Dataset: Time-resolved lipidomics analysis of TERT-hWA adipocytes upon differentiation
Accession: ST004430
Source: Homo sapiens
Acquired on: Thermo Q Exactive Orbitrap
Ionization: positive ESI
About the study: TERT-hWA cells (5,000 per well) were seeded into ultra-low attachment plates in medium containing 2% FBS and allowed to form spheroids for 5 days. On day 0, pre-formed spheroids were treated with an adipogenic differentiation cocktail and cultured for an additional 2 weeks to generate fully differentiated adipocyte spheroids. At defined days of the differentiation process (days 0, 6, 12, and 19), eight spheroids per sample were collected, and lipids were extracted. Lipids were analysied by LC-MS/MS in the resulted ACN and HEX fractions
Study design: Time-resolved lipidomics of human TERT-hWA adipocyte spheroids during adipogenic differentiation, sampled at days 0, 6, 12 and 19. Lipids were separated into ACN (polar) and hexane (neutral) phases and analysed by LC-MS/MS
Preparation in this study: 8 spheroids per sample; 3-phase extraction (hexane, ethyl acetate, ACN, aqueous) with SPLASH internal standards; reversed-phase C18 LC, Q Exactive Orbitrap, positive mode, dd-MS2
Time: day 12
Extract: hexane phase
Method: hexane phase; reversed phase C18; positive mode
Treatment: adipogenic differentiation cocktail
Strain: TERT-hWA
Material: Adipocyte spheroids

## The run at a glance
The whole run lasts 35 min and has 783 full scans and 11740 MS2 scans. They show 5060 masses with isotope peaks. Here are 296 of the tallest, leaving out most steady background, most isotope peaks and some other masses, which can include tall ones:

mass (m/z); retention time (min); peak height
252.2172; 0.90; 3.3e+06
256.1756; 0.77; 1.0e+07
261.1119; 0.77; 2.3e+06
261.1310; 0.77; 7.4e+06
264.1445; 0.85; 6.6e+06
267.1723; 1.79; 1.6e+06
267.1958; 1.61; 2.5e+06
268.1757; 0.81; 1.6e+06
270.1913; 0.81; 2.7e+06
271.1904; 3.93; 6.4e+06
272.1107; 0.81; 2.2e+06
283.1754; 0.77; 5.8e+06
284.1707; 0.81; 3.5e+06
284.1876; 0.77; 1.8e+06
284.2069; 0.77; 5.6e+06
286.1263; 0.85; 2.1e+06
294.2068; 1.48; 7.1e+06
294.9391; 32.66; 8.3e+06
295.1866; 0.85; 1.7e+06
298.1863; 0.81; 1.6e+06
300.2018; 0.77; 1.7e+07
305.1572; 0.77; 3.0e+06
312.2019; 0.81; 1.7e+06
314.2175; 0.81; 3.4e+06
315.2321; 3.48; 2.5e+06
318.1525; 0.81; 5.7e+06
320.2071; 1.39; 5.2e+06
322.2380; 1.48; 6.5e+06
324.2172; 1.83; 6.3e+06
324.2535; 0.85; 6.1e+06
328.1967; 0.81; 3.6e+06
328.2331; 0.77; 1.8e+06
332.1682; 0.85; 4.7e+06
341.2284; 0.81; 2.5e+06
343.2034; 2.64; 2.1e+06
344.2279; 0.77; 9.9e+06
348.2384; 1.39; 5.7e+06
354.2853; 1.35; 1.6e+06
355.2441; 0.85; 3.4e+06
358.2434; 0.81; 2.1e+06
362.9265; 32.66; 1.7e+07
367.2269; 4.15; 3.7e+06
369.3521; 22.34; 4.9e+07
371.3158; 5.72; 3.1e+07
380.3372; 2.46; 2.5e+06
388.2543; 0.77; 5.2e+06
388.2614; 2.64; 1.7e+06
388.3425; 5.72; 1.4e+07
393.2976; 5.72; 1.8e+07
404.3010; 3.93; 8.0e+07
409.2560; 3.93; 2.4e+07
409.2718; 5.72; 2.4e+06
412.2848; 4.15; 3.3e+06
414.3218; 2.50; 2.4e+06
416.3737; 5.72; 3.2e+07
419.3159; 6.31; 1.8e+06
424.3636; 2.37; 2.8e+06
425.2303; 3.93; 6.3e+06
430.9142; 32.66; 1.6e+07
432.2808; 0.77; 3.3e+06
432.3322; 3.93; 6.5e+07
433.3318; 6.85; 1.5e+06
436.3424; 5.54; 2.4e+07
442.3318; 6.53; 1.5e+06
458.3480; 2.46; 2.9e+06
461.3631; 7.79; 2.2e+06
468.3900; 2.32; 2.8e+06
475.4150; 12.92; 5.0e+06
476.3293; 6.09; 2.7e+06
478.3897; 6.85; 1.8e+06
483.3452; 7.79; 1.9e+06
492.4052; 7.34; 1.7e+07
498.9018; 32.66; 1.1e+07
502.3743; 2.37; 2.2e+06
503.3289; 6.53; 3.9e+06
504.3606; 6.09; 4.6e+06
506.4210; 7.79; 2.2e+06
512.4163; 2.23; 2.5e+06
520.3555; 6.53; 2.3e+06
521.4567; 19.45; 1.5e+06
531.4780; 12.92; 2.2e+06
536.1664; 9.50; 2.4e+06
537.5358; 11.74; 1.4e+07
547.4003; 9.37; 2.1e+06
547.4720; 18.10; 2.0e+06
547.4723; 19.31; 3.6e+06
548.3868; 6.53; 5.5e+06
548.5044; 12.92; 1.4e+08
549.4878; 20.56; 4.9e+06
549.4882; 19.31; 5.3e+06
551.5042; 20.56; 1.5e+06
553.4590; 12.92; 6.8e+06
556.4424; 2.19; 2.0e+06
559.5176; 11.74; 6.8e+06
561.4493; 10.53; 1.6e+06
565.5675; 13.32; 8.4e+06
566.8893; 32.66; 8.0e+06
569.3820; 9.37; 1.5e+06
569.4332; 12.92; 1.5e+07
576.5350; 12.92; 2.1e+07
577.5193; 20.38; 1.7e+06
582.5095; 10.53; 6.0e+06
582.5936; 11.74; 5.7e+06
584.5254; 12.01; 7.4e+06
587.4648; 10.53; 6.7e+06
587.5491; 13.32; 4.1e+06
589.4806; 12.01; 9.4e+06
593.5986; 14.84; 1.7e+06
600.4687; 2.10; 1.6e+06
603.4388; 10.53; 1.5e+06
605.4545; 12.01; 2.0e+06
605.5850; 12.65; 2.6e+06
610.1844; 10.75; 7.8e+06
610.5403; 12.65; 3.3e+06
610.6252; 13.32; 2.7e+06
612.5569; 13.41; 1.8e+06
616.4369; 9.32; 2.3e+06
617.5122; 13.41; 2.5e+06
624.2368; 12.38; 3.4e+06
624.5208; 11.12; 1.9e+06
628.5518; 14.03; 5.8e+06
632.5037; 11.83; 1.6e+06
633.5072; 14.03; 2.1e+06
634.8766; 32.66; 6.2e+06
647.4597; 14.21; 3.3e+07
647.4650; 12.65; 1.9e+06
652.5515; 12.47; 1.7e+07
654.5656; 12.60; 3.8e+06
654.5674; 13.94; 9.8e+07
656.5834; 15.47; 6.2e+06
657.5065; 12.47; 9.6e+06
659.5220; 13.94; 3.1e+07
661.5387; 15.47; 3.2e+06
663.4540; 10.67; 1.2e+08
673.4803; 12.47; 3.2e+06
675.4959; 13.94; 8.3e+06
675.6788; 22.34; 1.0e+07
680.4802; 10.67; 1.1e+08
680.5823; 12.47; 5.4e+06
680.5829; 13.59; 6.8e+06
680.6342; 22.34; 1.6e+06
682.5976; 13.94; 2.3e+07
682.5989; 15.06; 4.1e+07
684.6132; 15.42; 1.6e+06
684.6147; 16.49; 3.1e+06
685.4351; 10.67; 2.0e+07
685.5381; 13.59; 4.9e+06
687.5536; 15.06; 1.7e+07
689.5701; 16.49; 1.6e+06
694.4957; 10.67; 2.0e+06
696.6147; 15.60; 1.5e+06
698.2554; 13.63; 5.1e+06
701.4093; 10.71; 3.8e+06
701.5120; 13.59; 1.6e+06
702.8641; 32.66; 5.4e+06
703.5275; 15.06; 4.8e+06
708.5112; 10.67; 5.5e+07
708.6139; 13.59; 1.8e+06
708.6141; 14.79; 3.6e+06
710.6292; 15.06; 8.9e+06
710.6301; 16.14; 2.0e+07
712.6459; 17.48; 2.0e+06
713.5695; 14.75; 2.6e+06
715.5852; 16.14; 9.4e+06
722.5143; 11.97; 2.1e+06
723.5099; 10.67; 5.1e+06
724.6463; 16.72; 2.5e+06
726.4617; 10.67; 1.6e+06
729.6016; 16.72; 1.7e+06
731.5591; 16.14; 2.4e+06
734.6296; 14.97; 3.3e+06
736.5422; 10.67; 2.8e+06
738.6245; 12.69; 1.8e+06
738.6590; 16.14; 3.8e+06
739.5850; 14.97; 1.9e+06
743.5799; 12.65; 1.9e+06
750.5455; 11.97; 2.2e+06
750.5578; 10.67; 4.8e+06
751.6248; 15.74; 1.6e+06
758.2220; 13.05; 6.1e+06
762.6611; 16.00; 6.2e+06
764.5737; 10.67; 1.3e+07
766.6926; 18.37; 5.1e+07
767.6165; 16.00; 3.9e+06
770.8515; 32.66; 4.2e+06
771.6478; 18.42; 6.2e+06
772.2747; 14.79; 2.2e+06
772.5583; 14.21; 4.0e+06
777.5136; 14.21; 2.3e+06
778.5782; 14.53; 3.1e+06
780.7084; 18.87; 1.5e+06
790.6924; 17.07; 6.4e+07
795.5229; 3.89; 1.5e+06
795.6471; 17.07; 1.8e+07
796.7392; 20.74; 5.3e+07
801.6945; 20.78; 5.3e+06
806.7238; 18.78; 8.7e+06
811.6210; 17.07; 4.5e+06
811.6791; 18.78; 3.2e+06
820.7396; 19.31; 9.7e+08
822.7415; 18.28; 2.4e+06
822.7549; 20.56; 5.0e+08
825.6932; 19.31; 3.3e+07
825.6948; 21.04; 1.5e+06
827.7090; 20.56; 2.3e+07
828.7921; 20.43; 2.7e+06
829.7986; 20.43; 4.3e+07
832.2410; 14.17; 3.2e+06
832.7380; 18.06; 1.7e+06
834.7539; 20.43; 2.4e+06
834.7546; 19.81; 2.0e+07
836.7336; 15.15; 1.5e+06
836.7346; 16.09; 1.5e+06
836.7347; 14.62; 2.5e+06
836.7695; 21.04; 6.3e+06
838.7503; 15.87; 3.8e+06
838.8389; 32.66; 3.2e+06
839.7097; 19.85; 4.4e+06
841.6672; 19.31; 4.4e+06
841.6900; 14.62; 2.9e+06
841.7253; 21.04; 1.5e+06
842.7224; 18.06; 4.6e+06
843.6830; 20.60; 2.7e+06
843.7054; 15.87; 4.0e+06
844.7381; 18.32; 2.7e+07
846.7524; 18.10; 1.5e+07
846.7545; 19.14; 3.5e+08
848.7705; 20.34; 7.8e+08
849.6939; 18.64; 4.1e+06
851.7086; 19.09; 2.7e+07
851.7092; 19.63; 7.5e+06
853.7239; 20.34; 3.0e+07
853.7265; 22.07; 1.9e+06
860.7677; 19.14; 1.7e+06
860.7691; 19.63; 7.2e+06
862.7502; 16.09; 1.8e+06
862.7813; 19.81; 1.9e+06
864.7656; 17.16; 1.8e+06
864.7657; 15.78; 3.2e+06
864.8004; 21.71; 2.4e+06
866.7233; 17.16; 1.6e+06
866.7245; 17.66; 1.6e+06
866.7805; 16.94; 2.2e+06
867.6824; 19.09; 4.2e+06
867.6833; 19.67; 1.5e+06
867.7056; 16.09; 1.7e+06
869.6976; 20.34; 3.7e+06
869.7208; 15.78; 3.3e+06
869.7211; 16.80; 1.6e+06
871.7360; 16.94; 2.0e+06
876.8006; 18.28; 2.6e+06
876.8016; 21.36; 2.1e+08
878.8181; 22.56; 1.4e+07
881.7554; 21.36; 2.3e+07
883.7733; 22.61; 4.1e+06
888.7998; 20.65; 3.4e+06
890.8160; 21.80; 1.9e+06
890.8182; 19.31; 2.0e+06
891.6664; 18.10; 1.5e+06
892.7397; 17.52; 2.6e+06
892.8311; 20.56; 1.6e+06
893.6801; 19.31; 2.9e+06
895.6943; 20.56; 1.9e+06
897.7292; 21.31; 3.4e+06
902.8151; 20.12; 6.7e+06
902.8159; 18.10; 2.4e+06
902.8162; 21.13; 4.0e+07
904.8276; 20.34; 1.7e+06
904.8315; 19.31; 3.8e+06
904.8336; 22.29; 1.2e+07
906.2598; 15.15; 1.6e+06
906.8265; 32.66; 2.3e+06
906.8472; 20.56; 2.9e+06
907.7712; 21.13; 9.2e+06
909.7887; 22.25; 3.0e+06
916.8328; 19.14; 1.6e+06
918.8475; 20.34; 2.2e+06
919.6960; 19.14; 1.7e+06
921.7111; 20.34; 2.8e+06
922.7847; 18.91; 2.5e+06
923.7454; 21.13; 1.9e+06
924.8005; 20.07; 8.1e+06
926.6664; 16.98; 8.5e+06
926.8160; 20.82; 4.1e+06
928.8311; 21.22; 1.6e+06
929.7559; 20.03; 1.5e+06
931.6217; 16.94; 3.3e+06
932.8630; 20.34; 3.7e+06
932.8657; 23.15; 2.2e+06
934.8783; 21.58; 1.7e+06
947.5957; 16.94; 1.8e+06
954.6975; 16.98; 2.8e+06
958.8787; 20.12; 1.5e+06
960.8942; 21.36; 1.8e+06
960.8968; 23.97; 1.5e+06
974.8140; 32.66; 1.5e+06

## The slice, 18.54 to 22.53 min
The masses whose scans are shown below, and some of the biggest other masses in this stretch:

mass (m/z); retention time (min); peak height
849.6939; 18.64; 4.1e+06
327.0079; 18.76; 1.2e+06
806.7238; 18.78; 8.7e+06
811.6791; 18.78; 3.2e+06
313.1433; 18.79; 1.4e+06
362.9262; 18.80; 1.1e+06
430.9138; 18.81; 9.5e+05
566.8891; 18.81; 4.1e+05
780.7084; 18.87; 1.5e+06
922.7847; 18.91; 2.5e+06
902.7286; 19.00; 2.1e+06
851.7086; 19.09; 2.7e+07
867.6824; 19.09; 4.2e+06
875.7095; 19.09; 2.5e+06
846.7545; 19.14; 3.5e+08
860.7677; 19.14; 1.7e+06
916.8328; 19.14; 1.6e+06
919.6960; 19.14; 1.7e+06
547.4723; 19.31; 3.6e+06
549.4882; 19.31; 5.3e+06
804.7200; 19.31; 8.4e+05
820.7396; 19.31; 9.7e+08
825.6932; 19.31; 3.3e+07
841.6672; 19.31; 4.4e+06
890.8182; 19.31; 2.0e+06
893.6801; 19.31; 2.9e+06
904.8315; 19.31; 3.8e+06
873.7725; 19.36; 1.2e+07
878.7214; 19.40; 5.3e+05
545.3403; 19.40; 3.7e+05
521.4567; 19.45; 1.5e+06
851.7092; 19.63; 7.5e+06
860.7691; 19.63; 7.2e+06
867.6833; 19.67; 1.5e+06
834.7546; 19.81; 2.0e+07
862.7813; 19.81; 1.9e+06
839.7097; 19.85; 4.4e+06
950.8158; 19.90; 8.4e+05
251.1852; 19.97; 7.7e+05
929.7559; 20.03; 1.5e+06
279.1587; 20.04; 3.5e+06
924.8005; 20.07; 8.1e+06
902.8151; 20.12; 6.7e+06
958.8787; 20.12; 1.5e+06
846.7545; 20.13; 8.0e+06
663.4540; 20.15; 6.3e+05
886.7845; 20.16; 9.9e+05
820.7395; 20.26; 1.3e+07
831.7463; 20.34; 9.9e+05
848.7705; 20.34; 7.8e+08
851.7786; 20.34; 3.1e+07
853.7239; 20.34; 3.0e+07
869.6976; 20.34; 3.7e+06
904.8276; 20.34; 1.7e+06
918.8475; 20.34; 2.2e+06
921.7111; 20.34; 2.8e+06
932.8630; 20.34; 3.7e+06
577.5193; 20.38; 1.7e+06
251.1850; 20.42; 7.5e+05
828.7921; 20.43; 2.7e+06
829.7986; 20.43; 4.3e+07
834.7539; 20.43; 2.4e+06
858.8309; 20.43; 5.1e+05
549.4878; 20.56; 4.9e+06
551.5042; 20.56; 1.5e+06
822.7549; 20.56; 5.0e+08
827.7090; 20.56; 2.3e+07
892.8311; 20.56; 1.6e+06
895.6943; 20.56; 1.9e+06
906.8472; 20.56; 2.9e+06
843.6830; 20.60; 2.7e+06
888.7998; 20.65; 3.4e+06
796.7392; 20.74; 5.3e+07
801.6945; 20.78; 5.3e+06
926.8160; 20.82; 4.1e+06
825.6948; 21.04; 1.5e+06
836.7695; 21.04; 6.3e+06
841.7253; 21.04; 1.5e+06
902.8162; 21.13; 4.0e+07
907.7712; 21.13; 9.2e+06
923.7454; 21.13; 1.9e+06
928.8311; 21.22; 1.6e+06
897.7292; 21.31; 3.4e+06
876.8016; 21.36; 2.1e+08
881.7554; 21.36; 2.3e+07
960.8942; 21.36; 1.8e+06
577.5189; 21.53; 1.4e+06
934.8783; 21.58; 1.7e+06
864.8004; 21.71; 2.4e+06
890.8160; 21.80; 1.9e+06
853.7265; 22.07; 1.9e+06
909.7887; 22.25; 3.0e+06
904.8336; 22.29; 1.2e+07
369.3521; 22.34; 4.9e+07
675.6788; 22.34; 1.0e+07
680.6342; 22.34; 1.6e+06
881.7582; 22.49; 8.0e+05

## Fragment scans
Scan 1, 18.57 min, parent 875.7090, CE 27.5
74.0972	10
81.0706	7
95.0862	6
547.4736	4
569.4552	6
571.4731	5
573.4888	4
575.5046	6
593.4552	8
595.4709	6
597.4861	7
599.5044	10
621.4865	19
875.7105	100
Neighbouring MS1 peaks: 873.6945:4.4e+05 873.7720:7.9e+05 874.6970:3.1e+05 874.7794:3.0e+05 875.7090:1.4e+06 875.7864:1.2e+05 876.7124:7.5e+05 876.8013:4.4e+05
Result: Likely formula C55H96O6 ([M+Na]+, ion C55H96NaO6+). (p = 0.91). Likely class: Glycerolipids. This scan alone may not settle the call.
Annotated peaks:
  875.7105 = precursor
  621.4865 = C39H66NaO4+
  597.4861 = C37H66NaO4+
  595.4709 = C37H64NaO4+
  593.4552 = C37H62NaO4+
  569.4552 = C35H62NaO4+
  95.0862 = C7H11+
  81.0706 = C6H9+

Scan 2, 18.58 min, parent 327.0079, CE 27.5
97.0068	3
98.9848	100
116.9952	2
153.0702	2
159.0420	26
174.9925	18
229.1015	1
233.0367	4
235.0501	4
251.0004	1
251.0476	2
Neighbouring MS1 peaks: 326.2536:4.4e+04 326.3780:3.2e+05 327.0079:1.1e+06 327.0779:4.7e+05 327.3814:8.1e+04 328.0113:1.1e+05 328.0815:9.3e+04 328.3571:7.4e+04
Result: Ion formula probably C9H19Cl3O4P+.

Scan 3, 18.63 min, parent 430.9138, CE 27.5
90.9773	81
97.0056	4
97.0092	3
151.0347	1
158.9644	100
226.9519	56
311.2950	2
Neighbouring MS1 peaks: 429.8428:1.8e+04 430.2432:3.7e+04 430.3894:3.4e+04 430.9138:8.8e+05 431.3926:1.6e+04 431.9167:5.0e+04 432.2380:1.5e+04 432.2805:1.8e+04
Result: Likely salt cluster ion. (p = 0.84)

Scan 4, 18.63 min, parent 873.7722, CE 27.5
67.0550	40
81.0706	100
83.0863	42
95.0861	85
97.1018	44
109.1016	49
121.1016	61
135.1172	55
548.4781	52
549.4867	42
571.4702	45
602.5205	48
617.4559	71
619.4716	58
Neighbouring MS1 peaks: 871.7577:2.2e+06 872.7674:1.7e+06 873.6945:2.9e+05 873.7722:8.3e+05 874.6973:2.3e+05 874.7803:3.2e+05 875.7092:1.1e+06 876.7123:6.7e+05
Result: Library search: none. No formula scored well. By mass alone: 135.1172 C10H15+, 121.1016 C9H13+, 109.1016 C8H13+, 97.1018 C7H13+, 95.0861 C7H11+, 83.0863 C6H11+, 81.0706 C6H9+, 67.0550 C5H7+.

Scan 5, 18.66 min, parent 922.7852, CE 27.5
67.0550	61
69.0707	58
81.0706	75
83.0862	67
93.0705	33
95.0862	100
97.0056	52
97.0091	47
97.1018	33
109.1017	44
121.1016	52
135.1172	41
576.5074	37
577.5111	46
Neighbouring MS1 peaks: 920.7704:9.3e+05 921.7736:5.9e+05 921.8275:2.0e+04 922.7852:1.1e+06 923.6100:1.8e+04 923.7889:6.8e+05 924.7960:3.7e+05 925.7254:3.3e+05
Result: Ion formula probably C59H104NO6+. (p = 0.74).
Annotated peaks:
  577.5111 = C36H67NO4+•
  135.1172 = C10H15+
  121.1016 = C9H13+
  109.1017 = C8H13+
  97.1018 = C7H13+
  95.0862 = C7H11+
  93.0705 = C7H9+
  83.0862 = C6H11+
  81.0706 = C6H9+
  69.0707 = C5H9+
  67.0550 = C5H7+

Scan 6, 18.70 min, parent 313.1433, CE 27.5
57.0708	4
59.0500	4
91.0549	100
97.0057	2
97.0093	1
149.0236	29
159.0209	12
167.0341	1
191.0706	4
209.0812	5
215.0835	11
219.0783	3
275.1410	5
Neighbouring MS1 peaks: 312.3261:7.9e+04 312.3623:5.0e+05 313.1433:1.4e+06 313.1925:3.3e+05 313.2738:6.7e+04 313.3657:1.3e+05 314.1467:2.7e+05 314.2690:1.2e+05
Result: Likely Benzyl butyl phthalate, CCCCOC(=O)c1ccccc1C(=O)OCc1ccccc1 or a close isomer (C19H20O4, [M+H]+). (p = 0.83).
Annotated peaks:
  209.0812 = C11H13O4+
  191.0706 = C11H11O3+
  149.0236 = C8H5O3+
  91.0549 = C7H7+
  57.0708 = C4H9+

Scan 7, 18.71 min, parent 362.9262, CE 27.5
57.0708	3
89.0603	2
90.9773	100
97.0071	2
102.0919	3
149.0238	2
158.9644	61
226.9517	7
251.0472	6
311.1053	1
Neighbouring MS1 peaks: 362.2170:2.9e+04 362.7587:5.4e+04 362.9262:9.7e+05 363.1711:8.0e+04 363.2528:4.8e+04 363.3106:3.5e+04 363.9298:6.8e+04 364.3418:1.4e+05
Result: Likely salt cluster ion. (p = 0.94)

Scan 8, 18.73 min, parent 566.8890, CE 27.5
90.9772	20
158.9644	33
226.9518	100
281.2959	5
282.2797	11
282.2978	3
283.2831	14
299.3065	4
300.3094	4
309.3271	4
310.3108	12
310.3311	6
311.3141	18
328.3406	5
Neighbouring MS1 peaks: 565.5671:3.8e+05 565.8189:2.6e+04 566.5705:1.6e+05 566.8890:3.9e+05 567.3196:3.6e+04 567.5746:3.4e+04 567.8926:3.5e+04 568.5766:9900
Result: Likely salt cluster ion. (p = 0.82)

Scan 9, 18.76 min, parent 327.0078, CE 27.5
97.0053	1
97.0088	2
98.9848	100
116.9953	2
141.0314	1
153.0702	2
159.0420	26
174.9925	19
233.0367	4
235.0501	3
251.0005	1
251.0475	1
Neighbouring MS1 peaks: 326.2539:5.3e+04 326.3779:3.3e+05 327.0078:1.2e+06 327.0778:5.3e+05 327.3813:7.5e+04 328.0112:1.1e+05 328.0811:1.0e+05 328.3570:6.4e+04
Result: Ion formula probably C9H19Cl3O4P+.

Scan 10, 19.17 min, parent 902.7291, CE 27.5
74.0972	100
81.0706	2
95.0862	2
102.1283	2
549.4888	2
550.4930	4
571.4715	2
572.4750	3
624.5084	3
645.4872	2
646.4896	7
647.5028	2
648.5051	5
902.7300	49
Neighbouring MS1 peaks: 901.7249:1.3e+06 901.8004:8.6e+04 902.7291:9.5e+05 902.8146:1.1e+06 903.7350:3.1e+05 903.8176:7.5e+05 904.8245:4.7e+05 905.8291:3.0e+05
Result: Ion formula probably C57H98NaO6+. The selected precursor is its M+1 isotope peak. The spectrum may be mixed.

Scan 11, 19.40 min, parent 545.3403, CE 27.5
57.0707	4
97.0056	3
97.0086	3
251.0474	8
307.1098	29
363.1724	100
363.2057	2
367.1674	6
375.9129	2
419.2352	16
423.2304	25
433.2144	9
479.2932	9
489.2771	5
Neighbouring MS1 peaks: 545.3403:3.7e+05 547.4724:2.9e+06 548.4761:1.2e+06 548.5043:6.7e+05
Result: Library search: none. Tentative formulas, best first: C32H50O5P+ 0.20.

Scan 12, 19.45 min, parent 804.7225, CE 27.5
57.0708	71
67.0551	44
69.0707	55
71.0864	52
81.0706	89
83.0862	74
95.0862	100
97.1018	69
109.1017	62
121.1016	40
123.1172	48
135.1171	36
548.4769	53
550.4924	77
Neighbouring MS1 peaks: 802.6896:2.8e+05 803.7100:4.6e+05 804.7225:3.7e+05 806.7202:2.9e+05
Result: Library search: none. No formula scored well. By mass alone: 135.1171 C10H15+, 123.1172 C9H15+, 121.1016 C9H13+, 109.1017 C8H13+, 97.1018 C7H13+, 95.0862 C7H11+, 83.0862 C6H11+, 81.0706 C6H9+, 71.0864 C5H11+, 69.0707 C5H9+, 67.0551 C5H7+, 57.0708 C4H9+.

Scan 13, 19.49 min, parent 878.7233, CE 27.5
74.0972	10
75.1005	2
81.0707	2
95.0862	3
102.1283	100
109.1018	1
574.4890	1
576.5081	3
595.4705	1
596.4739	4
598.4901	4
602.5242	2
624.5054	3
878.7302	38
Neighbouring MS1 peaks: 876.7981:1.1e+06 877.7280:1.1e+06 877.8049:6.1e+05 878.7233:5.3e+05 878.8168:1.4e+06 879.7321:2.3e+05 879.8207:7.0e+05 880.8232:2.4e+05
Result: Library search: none. No formula scored well. By mass alone: 102.1283 C6H16N+, 74.0972 C4H12N+. The spectrum may be mixed.

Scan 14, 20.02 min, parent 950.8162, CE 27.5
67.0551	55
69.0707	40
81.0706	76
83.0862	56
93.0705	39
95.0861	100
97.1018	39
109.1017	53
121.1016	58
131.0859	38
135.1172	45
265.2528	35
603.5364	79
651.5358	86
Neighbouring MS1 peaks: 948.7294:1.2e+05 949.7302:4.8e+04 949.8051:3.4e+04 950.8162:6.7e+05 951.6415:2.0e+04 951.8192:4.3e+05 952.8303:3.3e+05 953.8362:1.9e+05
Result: [M+NH4]+ of TG 58:7, C61H104O6 (rule-based lipid annotation).
Annotated peaks:
  651.5358 = C43H71O4+
  603.5364 = C39H71O4+
  265.2528 = C18H33O+
  135.1172 = C10H15+
  131.0859 = C10H11+
  121.1016 = C9H13+
  109.1017 = C8H13+
  97.1018 = C7H13+
  95.0861 = C7H11+
  93.0705 = C7H9+
  83.0862 = C6H11+
  81.0706 = C6H9+
  69.0707 = C5H9+
  67.0551 = C5H7+

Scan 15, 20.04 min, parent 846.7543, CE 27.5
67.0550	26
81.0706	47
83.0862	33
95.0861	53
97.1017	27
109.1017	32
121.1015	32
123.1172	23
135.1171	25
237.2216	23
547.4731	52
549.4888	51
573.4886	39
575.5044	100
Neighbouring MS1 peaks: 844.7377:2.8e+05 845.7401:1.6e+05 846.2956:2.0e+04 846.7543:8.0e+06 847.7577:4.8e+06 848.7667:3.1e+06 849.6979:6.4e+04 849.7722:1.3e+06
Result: Level 3: TG 50:3 | C53H96O6 | [M+NH4]+.
Annotated peaks:
  575.5044 = C37H67O4+
  573.4886 = C37H65O4+
  549.4888 = C35H65O4+
  547.4731 = C35H63O4+
  237.2216 = C16H29O+
  135.1171 = C10H15+
  123.1172 = C9H15+
  121.1015 = C9H13+
  109.1017 = C8H13+
  97.1017 = C7H13+
  95.0861 = C7H11+
  83.0862 = C6H11+
  81.0706 = C6H9+
  67.0550 = C5H7+

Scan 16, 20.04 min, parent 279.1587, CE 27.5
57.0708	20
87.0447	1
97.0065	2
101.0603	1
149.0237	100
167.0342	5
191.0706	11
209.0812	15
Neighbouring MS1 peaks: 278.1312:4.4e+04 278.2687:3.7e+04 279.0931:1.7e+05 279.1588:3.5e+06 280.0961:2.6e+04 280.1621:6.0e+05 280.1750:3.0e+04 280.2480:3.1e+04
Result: Likely formula C16H22O4 ([M+H]+, ion C16H23O4+). (p = 0.96). Likely class: Benzene and substituted derivatives.
Annotated peaks:
  209.0812 = C11H13O4+ loss of C5H10
  191.0706 = C11H11O3+ loss of C5H12O
  167.0342 = C8H7O4+
  149.0237 = C8H5O3+
  57.0708 = C4H9+
Ranked candidates for C16H22O4 [M+H]+:
  2-O-pentan-2-yl 1-O-propyl benzene-1,2-dicarboxylate, CCCOC(=O)c1ccccc1C(=O)OC(C)CCC (6%)
  Dibutyl phthalate, CCCCOC(=O)c1ccccc1C(=O)OCCCC (4%)
  Diisobutyl phthalate, CC(C)COC(=O)c1ccccc1C(=O)OCC(C)C (3%)
  none of these (87%)

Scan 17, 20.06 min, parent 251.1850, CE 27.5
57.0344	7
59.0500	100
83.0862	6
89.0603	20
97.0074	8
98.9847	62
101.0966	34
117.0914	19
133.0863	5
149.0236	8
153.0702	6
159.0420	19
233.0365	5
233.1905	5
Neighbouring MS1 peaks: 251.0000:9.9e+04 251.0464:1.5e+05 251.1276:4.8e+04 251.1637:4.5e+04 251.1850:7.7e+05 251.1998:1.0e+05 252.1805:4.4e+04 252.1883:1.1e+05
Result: Likely formula C12H26O5 ([M+H]+, ion C12H27O5+). (p = 0.98). Likely class: Organooxygen compounds.
Annotated peaks:
  133.0863 = C6H13O3+
  117.0914 = C6H13O2+
  101.0966 = C6H13O+
  89.0603 = C4H9O2+
  83.0862 = C6H11+
  59.0500 = C3H7O+
  57.0344 = C3H5O+
Ranked candidates for C12H26O5 [M+H]+:
  Tetrapropylene glycol, CC(O)COC(C)COC(C)COC(C)CO (31%)
  1-[2-[2-(2-hydroxypropoxy)propoxy]propoxy]propan-2-ol, CC(O)COCC(C)OCC(C)OCC(C)O (6%)
  3-[3-[3-(3-hydroxypropoxy)propoxy]propoxy]propan-1-ol, OCCCOCCCOCCCOCCCO (5%)
  CC(O)COC(C)COCC(C)OCC(C)O (3%)
  none of these (55%)

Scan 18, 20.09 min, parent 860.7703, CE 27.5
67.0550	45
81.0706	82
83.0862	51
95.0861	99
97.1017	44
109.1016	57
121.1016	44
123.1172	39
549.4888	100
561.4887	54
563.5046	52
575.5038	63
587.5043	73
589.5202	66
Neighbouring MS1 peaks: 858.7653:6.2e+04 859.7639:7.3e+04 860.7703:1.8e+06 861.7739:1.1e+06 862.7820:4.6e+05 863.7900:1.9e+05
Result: Lipid: TG 51:3 (C54H98O6, [M+NH4]+).
Annotated peaks:
  589.5202 = C38H69O4+
  587.5043 = C38H67O4+
  575.5038 = C37H67O4+
  563.5046 = C36H67O4+
  561.4887 = C36H65O4+
  549.4888 = C35H65O4+
  123.1172 = C9H15+
  121.1016 = C9H13+
  109.1016 = C8H13+
  97.1017 = C7H13+
  95.0861 = C7H11+
  83.0862 = C6H11+
  81.0706 = C6H9+
  67.0550 = C5H7+

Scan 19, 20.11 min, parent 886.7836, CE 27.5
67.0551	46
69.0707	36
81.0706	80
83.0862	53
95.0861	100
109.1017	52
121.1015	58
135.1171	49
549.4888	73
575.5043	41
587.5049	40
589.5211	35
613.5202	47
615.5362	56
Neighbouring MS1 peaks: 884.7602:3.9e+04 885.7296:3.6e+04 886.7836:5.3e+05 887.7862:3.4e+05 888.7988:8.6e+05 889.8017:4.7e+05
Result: Lipid: TG 53:4 (C56H100O6, [M+NH4]+).
Annotated peaks:
  615.5362 = C40H71O4+
  613.5202 = C40H69O4+
  589.5211 = C38H69O4+
  587.5049 = C38H67O4+
  575.5043 = C37H67O4+
  549.4888 = C35H65O4+
  135.1171 = C10H15+
  121.1015 = C9H13+
  109.1017 = C8H13+
  95.0861 = C7H11+
  83.0862 = C6H11+
  81.0706 = C6H9+
  69.0707 = C5H9+
  67.0551 = C5H7+

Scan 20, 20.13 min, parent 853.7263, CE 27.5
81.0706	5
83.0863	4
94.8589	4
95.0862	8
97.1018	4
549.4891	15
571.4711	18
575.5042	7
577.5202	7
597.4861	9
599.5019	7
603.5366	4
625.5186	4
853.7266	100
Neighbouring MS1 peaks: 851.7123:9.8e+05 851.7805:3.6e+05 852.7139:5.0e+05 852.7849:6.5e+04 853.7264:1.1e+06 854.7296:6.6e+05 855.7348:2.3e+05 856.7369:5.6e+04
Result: Likely formula C53H98O6 ([M+Na]+, ion C53H98NaO6+). (p = 0.95).
Annotated peaks:
  853.7266 = precursor
  625.5186 = C39H70NaO4+
  599.5019 = C37H68NaO4+
  597.4861 = C37H66NaO4+
  571.4711 = C35H64NaO4+
  97.1018 = C7H13+
  95.0862 = C7H11+
  83.0863 = C6H11+
  81.0706 = C6H9+

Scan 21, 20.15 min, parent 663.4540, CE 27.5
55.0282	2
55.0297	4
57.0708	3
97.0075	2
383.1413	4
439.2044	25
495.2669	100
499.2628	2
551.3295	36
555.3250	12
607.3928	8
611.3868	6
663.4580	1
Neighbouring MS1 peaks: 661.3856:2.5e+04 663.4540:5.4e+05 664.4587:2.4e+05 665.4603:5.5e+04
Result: C42H63O4P, seen as [M+H]+. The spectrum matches Tris(2,4-di-tert-butylphenyl)phosphate, O(c1ccc(C(C)(C)C)cc1C(C)(C)C)P(=O)(Oc1ccc(C(C)(C)C)cc1C(C)(C)C)Oc1ccc(C(C)(C)C)cc1C(C)(C)C (MSI level 2).
Annotated peaks:
  663.4580 = precursor
  607.3928 = C38H56O4P+ loss of C4H8
  551.3295 = C34H48O4P+
  495.2669 = C30H40O4P+
  439.2044 = C26H32O4P+
  383.1413 = C22H24O4P+

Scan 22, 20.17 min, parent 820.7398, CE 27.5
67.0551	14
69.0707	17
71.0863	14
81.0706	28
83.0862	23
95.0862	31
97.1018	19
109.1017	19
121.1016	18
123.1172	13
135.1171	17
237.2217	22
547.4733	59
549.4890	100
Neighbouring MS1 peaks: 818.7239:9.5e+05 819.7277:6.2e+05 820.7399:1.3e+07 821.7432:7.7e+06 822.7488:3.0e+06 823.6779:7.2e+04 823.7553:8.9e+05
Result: Level 3: TG 48:2 | C51H94O6 | [M+NH4]+.
Annotated peaks:
  549.4890 = C35H65O4+
  547.4733 = C35H63O4+
  237.2217 = C16H29O+
  135.1171 = C10H15+
  123.1172 = C9H15+
  121.1016 = C9H13+
  109.1017 = C8H13+
  97.1018 = C7H13+
  95.0862 = C7H11+
  83.0862 = C6H11+
  81.0706 = C6H9+
  71.0863 = C5H11+
  69.0707 = C5H9+
  67.0551 = C5H7+

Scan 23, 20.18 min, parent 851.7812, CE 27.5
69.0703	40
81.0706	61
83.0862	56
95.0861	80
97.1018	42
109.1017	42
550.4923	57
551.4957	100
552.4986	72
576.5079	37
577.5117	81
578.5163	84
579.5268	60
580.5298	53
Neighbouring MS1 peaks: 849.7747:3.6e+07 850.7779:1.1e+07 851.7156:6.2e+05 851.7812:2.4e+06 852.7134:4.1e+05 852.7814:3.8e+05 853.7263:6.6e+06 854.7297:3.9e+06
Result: Ion formula C52H103N2O6+; adduct and structure open. This ion alone may not settle the call. (p = 0.97).
Annotated peaks:
  578.5163 = C36H68NO4+
  109.1017 = C8H13+
  97.1018 = C7H13+
  95.0861 = C7H11+
  83.0862 = C6H11+
  81.0706 = C6H9+
  69.0703 = C5H9+

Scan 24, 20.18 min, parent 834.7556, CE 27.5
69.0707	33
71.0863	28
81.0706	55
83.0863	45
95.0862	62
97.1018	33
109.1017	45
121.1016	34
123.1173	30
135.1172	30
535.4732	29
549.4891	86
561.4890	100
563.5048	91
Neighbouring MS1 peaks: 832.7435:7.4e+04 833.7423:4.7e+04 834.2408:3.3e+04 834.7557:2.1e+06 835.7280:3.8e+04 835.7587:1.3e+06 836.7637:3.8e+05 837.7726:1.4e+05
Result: Level 3: TG 49:2 | C52H96O6 | [M+NH4]+.
Annotated peaks:
  563.5048 = C36H67O4+
  561.4890 = C36H65O4+
  549.4891 = C35H65O4+
  535.4732 = C34H63O4+
  135.1172 = C10H15+
  123.1173 = C9H15+
  121.1016 = C9H13+
  109.1017 = C8H13+
  97.1018 = C7H13+
  95.0862 = C7H11+
  83.0863 = C6H11+
  81.0706 = C6H9+
  71.0863 = C5H11+
  69.0707 = C5H9+

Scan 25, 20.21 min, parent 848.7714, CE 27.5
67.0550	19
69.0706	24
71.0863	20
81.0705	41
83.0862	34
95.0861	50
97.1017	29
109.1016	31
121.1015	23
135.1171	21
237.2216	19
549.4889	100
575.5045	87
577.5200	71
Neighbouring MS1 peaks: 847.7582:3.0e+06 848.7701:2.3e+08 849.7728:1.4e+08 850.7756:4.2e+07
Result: Appears at about the same time as scan 20, and the two masses fit one molecule, C53H98O6, as [M+Na]+ there and [M+NH4]+ here. Level 3: TG 50:2 | C53H98O6 | [M+NH4]+.
Annotated peaks:
  577.5200 = C37H69O4+
  575.5045 = C37H67O4+
  549.4889 = C35H65O4+
  237.2216 = C16H29O+
  135.1171 = C10H15+
  121.1015 = C9H13+
  109.1016 = C8H13+
  97.1017 = C7H13+
  95.0861 = C7H11+
  83.0862 = C6H11+
  81.0705 = C6H9+
  71.0863 = C5H11+
  69.0706 = C5H9+
  67.0550 = C5H7+

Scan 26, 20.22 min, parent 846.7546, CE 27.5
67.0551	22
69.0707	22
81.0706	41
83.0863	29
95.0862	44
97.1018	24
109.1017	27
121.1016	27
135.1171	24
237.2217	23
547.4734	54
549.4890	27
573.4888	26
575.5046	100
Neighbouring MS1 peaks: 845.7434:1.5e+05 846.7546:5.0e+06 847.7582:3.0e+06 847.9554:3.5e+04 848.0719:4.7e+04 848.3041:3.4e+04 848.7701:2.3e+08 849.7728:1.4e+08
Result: Lipid: TG 50:3 (C53H96O6, [M+NH4]+). Sum composition; the individual chains are not resolved.
Annotated peaks:
  575.5046 = C37H67O4+
  573.4888 = C37H65O4+
  549.4890 = C35H65O4+
  547.4734 = C35H63O4+
  237.2217 = C16H29O+
  135.1171 = C10H15+
  121.1016 = C9H13+
  109.1017 = C8H13+
  97.1018 = C7H13+
  95.0862 = C7H11+
  83.0863 = C6H11+
  81.0706 = C6H9+
  69.0707 = C5H9+
  67.0551 = C5H7+

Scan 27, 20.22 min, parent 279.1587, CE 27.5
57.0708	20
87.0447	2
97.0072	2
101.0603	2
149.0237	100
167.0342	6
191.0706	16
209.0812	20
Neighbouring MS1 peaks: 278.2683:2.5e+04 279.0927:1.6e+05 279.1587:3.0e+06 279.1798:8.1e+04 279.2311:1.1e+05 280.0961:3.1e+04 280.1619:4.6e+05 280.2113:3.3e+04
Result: Likely formula C16H22O4 ([M+H]+, ion C16H23O4+). (p = 0.96). Likely class: Benzene and substituted derivatives.
Annotated peaks:
  209.0812 = C11H13O4+ loss of C5H10
  191.0706 = C11H11O3+ loss of C5H12O
  167.0342 = C8H7O4+
  149.0237 = C8H5O3+
  57.0708 = C4H9+
Ranked candidates for C16H22O4 [M+H]+:
  2-O-pentan-2-yl 1-O-propyl benzene-1,2-dicarboxylate, CCCOC(=O)c1ccccc1C(=O)OC(C)CCC (6%)
  Dibutyl phthalate, CCCCOC(=O)c1ccccc1C(=O)OCCCC (4%)
  Diisobutyl phthalate, CC(C)COC(=O)c1ccccc1C(=O)OCC(C)C (3%)
  none of these (87%)

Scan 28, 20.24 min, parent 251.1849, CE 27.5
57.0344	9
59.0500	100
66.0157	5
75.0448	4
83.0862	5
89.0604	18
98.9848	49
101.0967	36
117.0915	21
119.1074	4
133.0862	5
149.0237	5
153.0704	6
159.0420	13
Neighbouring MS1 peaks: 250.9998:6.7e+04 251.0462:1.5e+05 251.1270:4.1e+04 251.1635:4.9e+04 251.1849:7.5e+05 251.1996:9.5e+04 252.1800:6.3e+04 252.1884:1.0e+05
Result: Likely formula C12H26O5 ([M+H]+, ion C12H27O5+). (p = 0.98). Likely class: Organooxygen compounds.
Annotated peaks:
  133.0862 = C6H13O3+
  117.0915 = C6H13O2+
  101.0967 = C6H13O+
  89.0604 = C4H9O2+
  83.0862 = C6H11+
  75.0448 = C3H7O2+
  59.0500 = C3H7O+
  57.0344 = C3H5O+
Ranked candidates for C12H26O5 [M+H]+:
  Tetrapropylene glycol, CC(O)COC(C)COC(C)COC(C)CO (31%)
  1-[2-[2-(2-hydroxypropoxy)propoxy]propoxy]propan-2-ol, CC(O)COCC(C)OCC(C)OCC(C)O (6%)
  3-[3-[3-(3-hydroxypropoxy)propoxy]propoxy]propan-1-ol, OCCCOCCCOCCCOCCCO (5%)
  CC(O)COC(C)COCC(C)OCC(C)O (3%)
  none of these (55%)

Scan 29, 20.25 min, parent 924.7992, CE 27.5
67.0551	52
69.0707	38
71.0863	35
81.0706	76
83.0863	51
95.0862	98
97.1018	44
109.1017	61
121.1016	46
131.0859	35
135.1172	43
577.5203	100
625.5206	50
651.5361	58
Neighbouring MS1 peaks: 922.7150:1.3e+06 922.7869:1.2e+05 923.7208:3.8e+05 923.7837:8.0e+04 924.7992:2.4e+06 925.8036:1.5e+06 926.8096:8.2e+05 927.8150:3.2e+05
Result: Ion formula probably C59H106NO6+.
Annotated peaks:
  651.5361 = C43H71O4+
  625.5206 = C41H69O4+
  577.5203 = C37H69O4+
  135.1172 = C10H15+
  131.0859 = C10H11+
  121.1016 = C9H13+
  109.1017 = C8H13+
  97.1018 = C7H13+
  95.0862 = C7H11+
  83.0863 = C6H11+
  81.0706 = C6H9+
  71.0863 = C5H11+
  69.0707 = C5H9+
  67.0551 = C5H7+

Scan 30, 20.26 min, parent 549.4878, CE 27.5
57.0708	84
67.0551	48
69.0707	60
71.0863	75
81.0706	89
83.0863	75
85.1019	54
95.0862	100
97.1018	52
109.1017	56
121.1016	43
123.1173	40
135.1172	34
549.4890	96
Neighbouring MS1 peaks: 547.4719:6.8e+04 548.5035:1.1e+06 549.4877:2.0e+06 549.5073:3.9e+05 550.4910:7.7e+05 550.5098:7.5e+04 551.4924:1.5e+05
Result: Ion formula C35H65O4+; adduct and structure open. (p = 1.00).
Annotated peaks:
  549.4890 = precursor
  135.1172 = C10H15+
  123.1173 = C9H15+
  121.1016 = C9H13+
  109.1017 = C8H13+
  97.1018 = C7H13+
  95.0862 = C7H11+
  85.1019 = C6H13+
  83.0863 = C6H11+
  81.0706 = C6H9+
  71.0863 = C5H11+
  69.0707 = C5H9+
  67.0551 = C5H7+
  57.0708 = C4H9+

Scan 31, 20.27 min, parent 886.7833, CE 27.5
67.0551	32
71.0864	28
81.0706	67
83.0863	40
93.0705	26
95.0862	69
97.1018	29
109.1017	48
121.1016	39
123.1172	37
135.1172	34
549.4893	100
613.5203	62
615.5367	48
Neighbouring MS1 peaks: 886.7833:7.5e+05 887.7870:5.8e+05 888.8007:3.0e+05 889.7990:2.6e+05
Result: Level 3: TG 53:4 | C56H100O6 | [M+NH4]+.
Annotated peaks:
  615.5367 = C40H71O4+
  613.5203 = C40H69O4+
  549.4893 = C35H65O4+
  135.1172 = C10H15+
  123.1172 = C9H15+
  121.1016 = C9H13+
  109.1017 = C8H13+
  97.1018 = C7H13+
  95.0862 = C7H11+
  93.0705 = C7H9+
  83.0863 = C6H11+
  81.0706 = C6H9+
  71.0864 = C5H11+
  67.0551 = C5H7+

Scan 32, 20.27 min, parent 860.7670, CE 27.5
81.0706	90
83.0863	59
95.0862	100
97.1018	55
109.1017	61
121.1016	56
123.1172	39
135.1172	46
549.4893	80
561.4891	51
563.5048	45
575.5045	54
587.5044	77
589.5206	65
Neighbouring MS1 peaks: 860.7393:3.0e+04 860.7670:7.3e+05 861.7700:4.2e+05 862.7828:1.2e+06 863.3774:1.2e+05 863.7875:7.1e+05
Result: [M+NH4]+ of TG 51:3, C54H98O6 (rule-based lipid annotation).
Annotated peaks:
  589.5206 = C38H69O4+
  587.5044 = C38H67O4+
  575.5045 = C37H67O4+
  563.5048 = C36H67O4+
  561.4891 = C36H65O4+
  549.4893 = C35H65O4+
  135.1172 = C10H15+
  123.1172 = C9H15+
  121.1016 = C9H13+
  109.1017 = C8H13+
  97.1018 = C7H13+
  95.0862 = C7H11+
  83.0863 = C6H11+
  81.0706 = C6H9+

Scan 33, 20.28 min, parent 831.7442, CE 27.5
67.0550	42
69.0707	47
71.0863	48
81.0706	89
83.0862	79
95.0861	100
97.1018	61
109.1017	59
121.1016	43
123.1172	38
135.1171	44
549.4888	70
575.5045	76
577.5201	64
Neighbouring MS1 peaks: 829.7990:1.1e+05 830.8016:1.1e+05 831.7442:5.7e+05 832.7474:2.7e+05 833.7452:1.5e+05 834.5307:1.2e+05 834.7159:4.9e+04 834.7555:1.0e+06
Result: Comes out with scan 25, and together they fit one molecule, C53H98O6, as [M+NH4]+ there and [M+H]+ here. The ion is then C53H99O6+.
Annotated peaks:
  577.5201 = C37H69O4+
  575.5045 = C37H67O4+
  549.4888 = C35H65O4+
  135.1171 = C10H15+
  123.1172 = C9H15+
  121.1016 = C9H13+
  109.1017 = C8H13+
  97.1018 = C7H13+
  95.0861 = C7H11+
  83.0862 = C6H11+
  81.0706 = C6H9+
  71.0863 = C5H11+
  69.0707 = C5H9+
  67.0550 = C5H7+

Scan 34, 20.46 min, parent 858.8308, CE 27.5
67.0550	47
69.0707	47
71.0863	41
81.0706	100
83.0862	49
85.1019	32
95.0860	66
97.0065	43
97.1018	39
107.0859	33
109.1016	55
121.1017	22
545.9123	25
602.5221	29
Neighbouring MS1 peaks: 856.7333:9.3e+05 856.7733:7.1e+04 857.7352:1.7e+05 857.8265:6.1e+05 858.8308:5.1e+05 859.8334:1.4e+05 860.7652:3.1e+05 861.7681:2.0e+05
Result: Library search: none. No formula scored well. By mass alone: 121.1017 C9H13+, 109.1016 C8H13+, 107.0859 C8H11+, 97.1018 C7H13+, 95.0860 C7H11+, 85.1019 C6H13+, 83.0862 C6H11+, 81.0706 C6H9+, 71.0863 C5H11+, 69.0707 C5H9+, 67.0550 C5H7+.

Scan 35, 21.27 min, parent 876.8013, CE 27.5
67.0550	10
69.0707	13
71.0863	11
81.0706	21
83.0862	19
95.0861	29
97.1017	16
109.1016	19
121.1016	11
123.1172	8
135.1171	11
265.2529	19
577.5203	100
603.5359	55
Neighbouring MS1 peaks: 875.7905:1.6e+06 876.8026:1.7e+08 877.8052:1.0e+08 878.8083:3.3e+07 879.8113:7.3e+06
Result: triacylglycerol; TG 52:2; C55H102O6; [M+NH4]+.
Annotated peaks:
  603.5359 = C39H71O4+
  577.5203 = C37H69O4+
  265.2529 = C18H33O+
  135.1171 = C10H15+
  123.1172 = C9H15+
  121.1016 = C9H13+
  109.1016 = C8H13+
  97.1017 = C7H13+
  95.0861 = C7H11+
  83.0862 = C6H11+
  81.0706 = C6H9+
  71.0863 = C5H11+
  69.0707 = C5H9+
  67.0550 = C5H7+

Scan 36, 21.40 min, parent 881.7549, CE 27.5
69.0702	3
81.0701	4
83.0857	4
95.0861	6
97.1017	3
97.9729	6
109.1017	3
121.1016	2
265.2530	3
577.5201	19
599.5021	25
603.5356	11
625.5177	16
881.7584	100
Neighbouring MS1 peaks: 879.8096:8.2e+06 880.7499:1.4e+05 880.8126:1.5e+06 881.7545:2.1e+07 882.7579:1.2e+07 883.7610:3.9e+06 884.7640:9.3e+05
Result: Elutes with scan 35, and together they fit one molecule, C55H102O6, as [M+NH4]+ there and [M+Na]+ here. The ion is then C55H102NaO6+.
Annotated peaks:
  881.7584 = precursor
  625.5177 = C39H70NaO4+
  599.5021 = C37H68NaO4+
  265.2530 = C18H33O+
  121.1016 = C9H13+
  109.1017 = C8H13+
  97.1017 = C7H13+
  95.0861 = C7H11+
  83.0857 = C6H11+
  81.0701 = C6H9+
  69.0702 = C5H9+

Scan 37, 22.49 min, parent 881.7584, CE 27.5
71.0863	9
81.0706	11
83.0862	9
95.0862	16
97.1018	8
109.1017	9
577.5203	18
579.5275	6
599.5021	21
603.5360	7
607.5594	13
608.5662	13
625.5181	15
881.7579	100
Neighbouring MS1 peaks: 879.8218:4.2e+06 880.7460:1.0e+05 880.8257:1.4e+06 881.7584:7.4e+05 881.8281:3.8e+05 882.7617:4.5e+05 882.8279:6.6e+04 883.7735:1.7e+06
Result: Likely formula C55H102O6 ([M+Na]+, ion C55H102NaO6+). (p = 0.87).
Annotated peaks:
  881.7579 = precursor
  625.5181 = C39H70NaO4+
  599.5021 = C37H68NaO4+
  109.1017 = C8H13+
  97.1018 = C7H13+
  95.0862 = C7H11+
  83.0862 = C6H11+
  81.0706 = C6H9+
  71.0863 = C5H11+

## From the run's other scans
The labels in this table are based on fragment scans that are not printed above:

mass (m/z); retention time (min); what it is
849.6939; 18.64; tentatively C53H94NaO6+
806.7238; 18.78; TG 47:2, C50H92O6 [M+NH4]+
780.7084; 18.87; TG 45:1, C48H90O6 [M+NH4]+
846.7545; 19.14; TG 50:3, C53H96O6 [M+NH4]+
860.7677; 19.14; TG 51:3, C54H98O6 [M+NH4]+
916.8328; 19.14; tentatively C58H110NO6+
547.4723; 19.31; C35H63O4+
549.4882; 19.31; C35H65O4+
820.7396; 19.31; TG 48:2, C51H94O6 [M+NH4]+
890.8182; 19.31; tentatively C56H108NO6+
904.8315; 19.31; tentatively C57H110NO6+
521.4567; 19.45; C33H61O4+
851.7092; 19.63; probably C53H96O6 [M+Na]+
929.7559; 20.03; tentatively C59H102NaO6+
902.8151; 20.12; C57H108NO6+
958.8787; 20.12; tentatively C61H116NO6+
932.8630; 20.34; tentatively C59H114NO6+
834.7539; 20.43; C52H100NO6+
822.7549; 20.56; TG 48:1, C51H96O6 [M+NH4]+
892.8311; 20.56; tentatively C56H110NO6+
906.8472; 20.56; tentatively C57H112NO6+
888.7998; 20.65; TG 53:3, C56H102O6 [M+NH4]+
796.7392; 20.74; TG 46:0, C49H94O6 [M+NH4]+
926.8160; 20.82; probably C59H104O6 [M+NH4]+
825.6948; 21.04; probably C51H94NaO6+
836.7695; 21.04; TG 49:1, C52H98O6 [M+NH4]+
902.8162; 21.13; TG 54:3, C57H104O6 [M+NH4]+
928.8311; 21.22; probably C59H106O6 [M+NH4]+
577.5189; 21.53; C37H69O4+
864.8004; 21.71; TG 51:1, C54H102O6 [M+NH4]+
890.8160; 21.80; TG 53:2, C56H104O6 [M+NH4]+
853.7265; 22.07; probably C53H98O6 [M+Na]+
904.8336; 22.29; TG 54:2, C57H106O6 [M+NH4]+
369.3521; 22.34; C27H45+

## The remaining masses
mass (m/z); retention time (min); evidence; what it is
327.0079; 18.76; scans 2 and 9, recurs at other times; tentatively C9H19Cl3O4P+ (perhaps background, or a peak's tail)
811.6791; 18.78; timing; probably [M+Na]+ of the molecule that gives 806.7238 (TG 47:2)
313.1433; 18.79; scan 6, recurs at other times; likely Benzyl butyl phthalate or an isomer, C19H20O4 [M+H]+, usually a lab contaminant (perhaps background, or a peak's tail)
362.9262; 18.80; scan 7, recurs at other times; probably a salt cluster ion (perhaps background, or a peak's tail)
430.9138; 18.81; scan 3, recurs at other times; probably a salt cluster ion (perhaps background, or a peak's tail)
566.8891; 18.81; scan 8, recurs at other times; probably a salt cluster ion (perhaps background, or a peak's tail)
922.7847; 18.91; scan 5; tentatively C59H104NO6+
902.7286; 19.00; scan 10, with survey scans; probably an isotope peak of 901.7250
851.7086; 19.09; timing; probably [M+Na]+ of the molecule that gives 846.7545 (TG 50:3)
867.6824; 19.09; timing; probably [M+K]+ of the molecule that gives 846.7545 (TG 50:3)
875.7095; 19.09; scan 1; probably C55H96O6 [M+Na]+
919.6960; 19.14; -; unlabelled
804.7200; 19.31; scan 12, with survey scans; probably an isotope peak of 803.7116
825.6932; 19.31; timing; probably [M+Na]+ of the molecule that gives 820.7396 (TG 48:2)
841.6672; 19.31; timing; probably [M+K]+ of the molecule that gives 820.7396 (TG 48:2)
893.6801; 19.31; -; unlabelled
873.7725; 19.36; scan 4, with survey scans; probably an isotope peak of 872.7688
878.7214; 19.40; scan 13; unlabelled
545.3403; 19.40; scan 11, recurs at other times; unlabelled (perhaps background, or a peak's tail)
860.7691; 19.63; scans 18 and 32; TG 51:3, C54H98O6 [M+NH4]+
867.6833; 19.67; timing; probably [M+K]+ of the molecule that gives 851.7092 (C53H96O6)
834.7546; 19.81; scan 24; TG 49:2, C52H96O6 [M+NH4]+
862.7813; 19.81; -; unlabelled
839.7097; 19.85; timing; probably [M+Na]+ of the molecule that gives 834.7546 (TG 49:2)
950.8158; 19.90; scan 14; TG 58:7, C61H104O6 [M+NH4]+
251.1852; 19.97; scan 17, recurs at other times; probably C12H26O5 [M+H]+ (perhaps background, or a peak's tail)
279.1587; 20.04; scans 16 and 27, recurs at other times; probably C16H22O4 [M+H]+ (perhaps background, or a peak's tail)
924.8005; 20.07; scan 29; tentatively C59H106NO6+
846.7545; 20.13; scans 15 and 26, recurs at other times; TG 50:3, C53H96O6 [M+NH4]+ (perhaps background, or a peak's tail)
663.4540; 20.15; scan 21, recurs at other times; putatively Tris(2,4-di-tert-butylphenyl)phosphate, C42H63O4P [M+H]+, usually a lab contaminant (perhaps background, or a peak's tail)
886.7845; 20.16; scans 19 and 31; TG 53:4, C56H100O6 [M+NH4]+
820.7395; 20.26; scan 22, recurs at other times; TG 48:2, C51H94O6 [M+NH4]+ (perhaps background, or a peak's tail)
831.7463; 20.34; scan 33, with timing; probably [M+H]+ of the molecule that gives 848.7705 (TG 50:2)
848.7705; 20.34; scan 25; TG 50:2, C53H98O6 [M+NH4]+
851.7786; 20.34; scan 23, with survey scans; probably an isotope peak of 848.7705, and not the ion that its scan alone suggests
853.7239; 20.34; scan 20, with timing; probably [M+Na]+ of the molecule that gives 848.7705 (TG 50:2)
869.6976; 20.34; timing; probably [M+K]+ of the molecule that gives 848.7705 (TG 50:2)
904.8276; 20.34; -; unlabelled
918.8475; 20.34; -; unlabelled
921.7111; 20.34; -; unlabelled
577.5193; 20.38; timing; probably an in-source fragment of the molecule that gives 848.7705 (TG 50:2)
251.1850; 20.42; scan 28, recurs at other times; probably C12H26O5 [M+H]+ (perhaps background, or a peak's tail)
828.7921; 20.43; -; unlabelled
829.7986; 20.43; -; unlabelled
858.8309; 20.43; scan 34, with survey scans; probably an isotope peak of 857.8281
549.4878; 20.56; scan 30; C35H65O4+
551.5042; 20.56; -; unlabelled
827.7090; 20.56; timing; probably [M+Na]+ of the molecule that gives 822.7549 (TG 48:1)
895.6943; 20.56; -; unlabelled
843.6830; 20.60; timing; probably [M+K]+ of the molecule that gives 822.7549 (TG 48:1)
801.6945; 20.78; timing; probably [M+Na]+ of the molecule that gives 796.7392 (TG 46:0)
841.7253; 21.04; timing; probably [M+Na]+ of the molecule that gives 836.7695 (TG 49:1)
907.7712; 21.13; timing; probably [M+Na]+ of the molecule that gives 902.8162 (TG 54:3)
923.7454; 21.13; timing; probably [M+K]+ of the molecule that gives 902.8162 (TG 54:3)
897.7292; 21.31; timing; probably [M+K]+ of the molecule that gives 876.8016 (TG 52:2)
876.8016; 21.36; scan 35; TG 52:2, C55H102O6 [M+NH4]+
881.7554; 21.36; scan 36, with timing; probably [M+Na]+ of the molecule that gives 876.8016 (TG 52:2)
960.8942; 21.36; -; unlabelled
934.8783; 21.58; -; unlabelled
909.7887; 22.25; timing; probably [M+Na]+ of the molecule that gives 904.8336 (TG 54:2)
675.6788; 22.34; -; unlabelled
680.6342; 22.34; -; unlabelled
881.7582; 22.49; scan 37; probably C55H102O6 [M+Na]+

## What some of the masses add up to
- At 18.78 min, 2 masses probably come from one molecule, TG 47:2 (C50H92O6): 806.7238 [M+NH4]+ and 811.6791 [M+Na]+.
- At 19.14 min, 3 masses probably come from one molecule, TG 50:3 (C53H96O6): 846.7545 [M+NH4]+, 851.7086 [M+Na]+ and 867.6824 [M+K]+.
- At 19.31 min, 3 masses probably come from one molecule, TG 48:2 (C51H94O6): 820.7396 [M+NH4]+, 825.6932 [M+Na]+ and 841.6672 [M+K]+.
- At 19.63 min, 2 masses probably come from one molecule, C53H96O6: 851.7092 [M+Na]+ and 867.6833 [M+K]+.
- At 19.81 min, 2 masses probably come from one molecule, TG 49:2 (C52H96O6): 834.7546 [M+NH4]+ and 839.7097 [M+Na]+.
- At 20.34 min, 5 masses probably come from one molecule, TG 50:2 (C53H98O6): 848.7705 [M+NH4]+, 831.7463 [M+H]+, 853.7239 [M+Na]+, 869.6976 [M+K]+ and 577.5193 fragment.
- At 20.56 min, 3 masses probably come from one molecule, TG 48:1 (C51H96O6): 822.7549 [M+NH4]+, 827.7090 [M+Na]+ and 843.6830 [M+K]+.
- At 20.74 min, 2 masses probably come from one molecule, TG 46:0 (C49H94O6): 796.7392 [M+NH4]+ and 801.6945 [M+Na]+.
- At 21.04 min, 2 masses probably come from one molecule, TG 49:1 (C52H98O6): 836.7695 [M+NH4]+ and 841.7253 [M+Na]+.
- At 21.13 min, 3 masses probably come from one molecule, TG 54:3 (C57H104O6): 902.8162 [M+NH4]+, 907.7712 [M+Na]+ and 923.7454 [M+K]+.
- At 21.36 min, 3 masses probably come from one molecule, TG 52:2 (C55H102O6): 876.8016 [M+NH4]+, 881.7554 [M+Na]+ and 897.7292 [M+K]+.
- At 22.29 min, 2 masses probably come from one molecule, TG 54:2 (C57H106O6): 904.8336 [M+NH4]+ and 909.7887 [M+Na]+.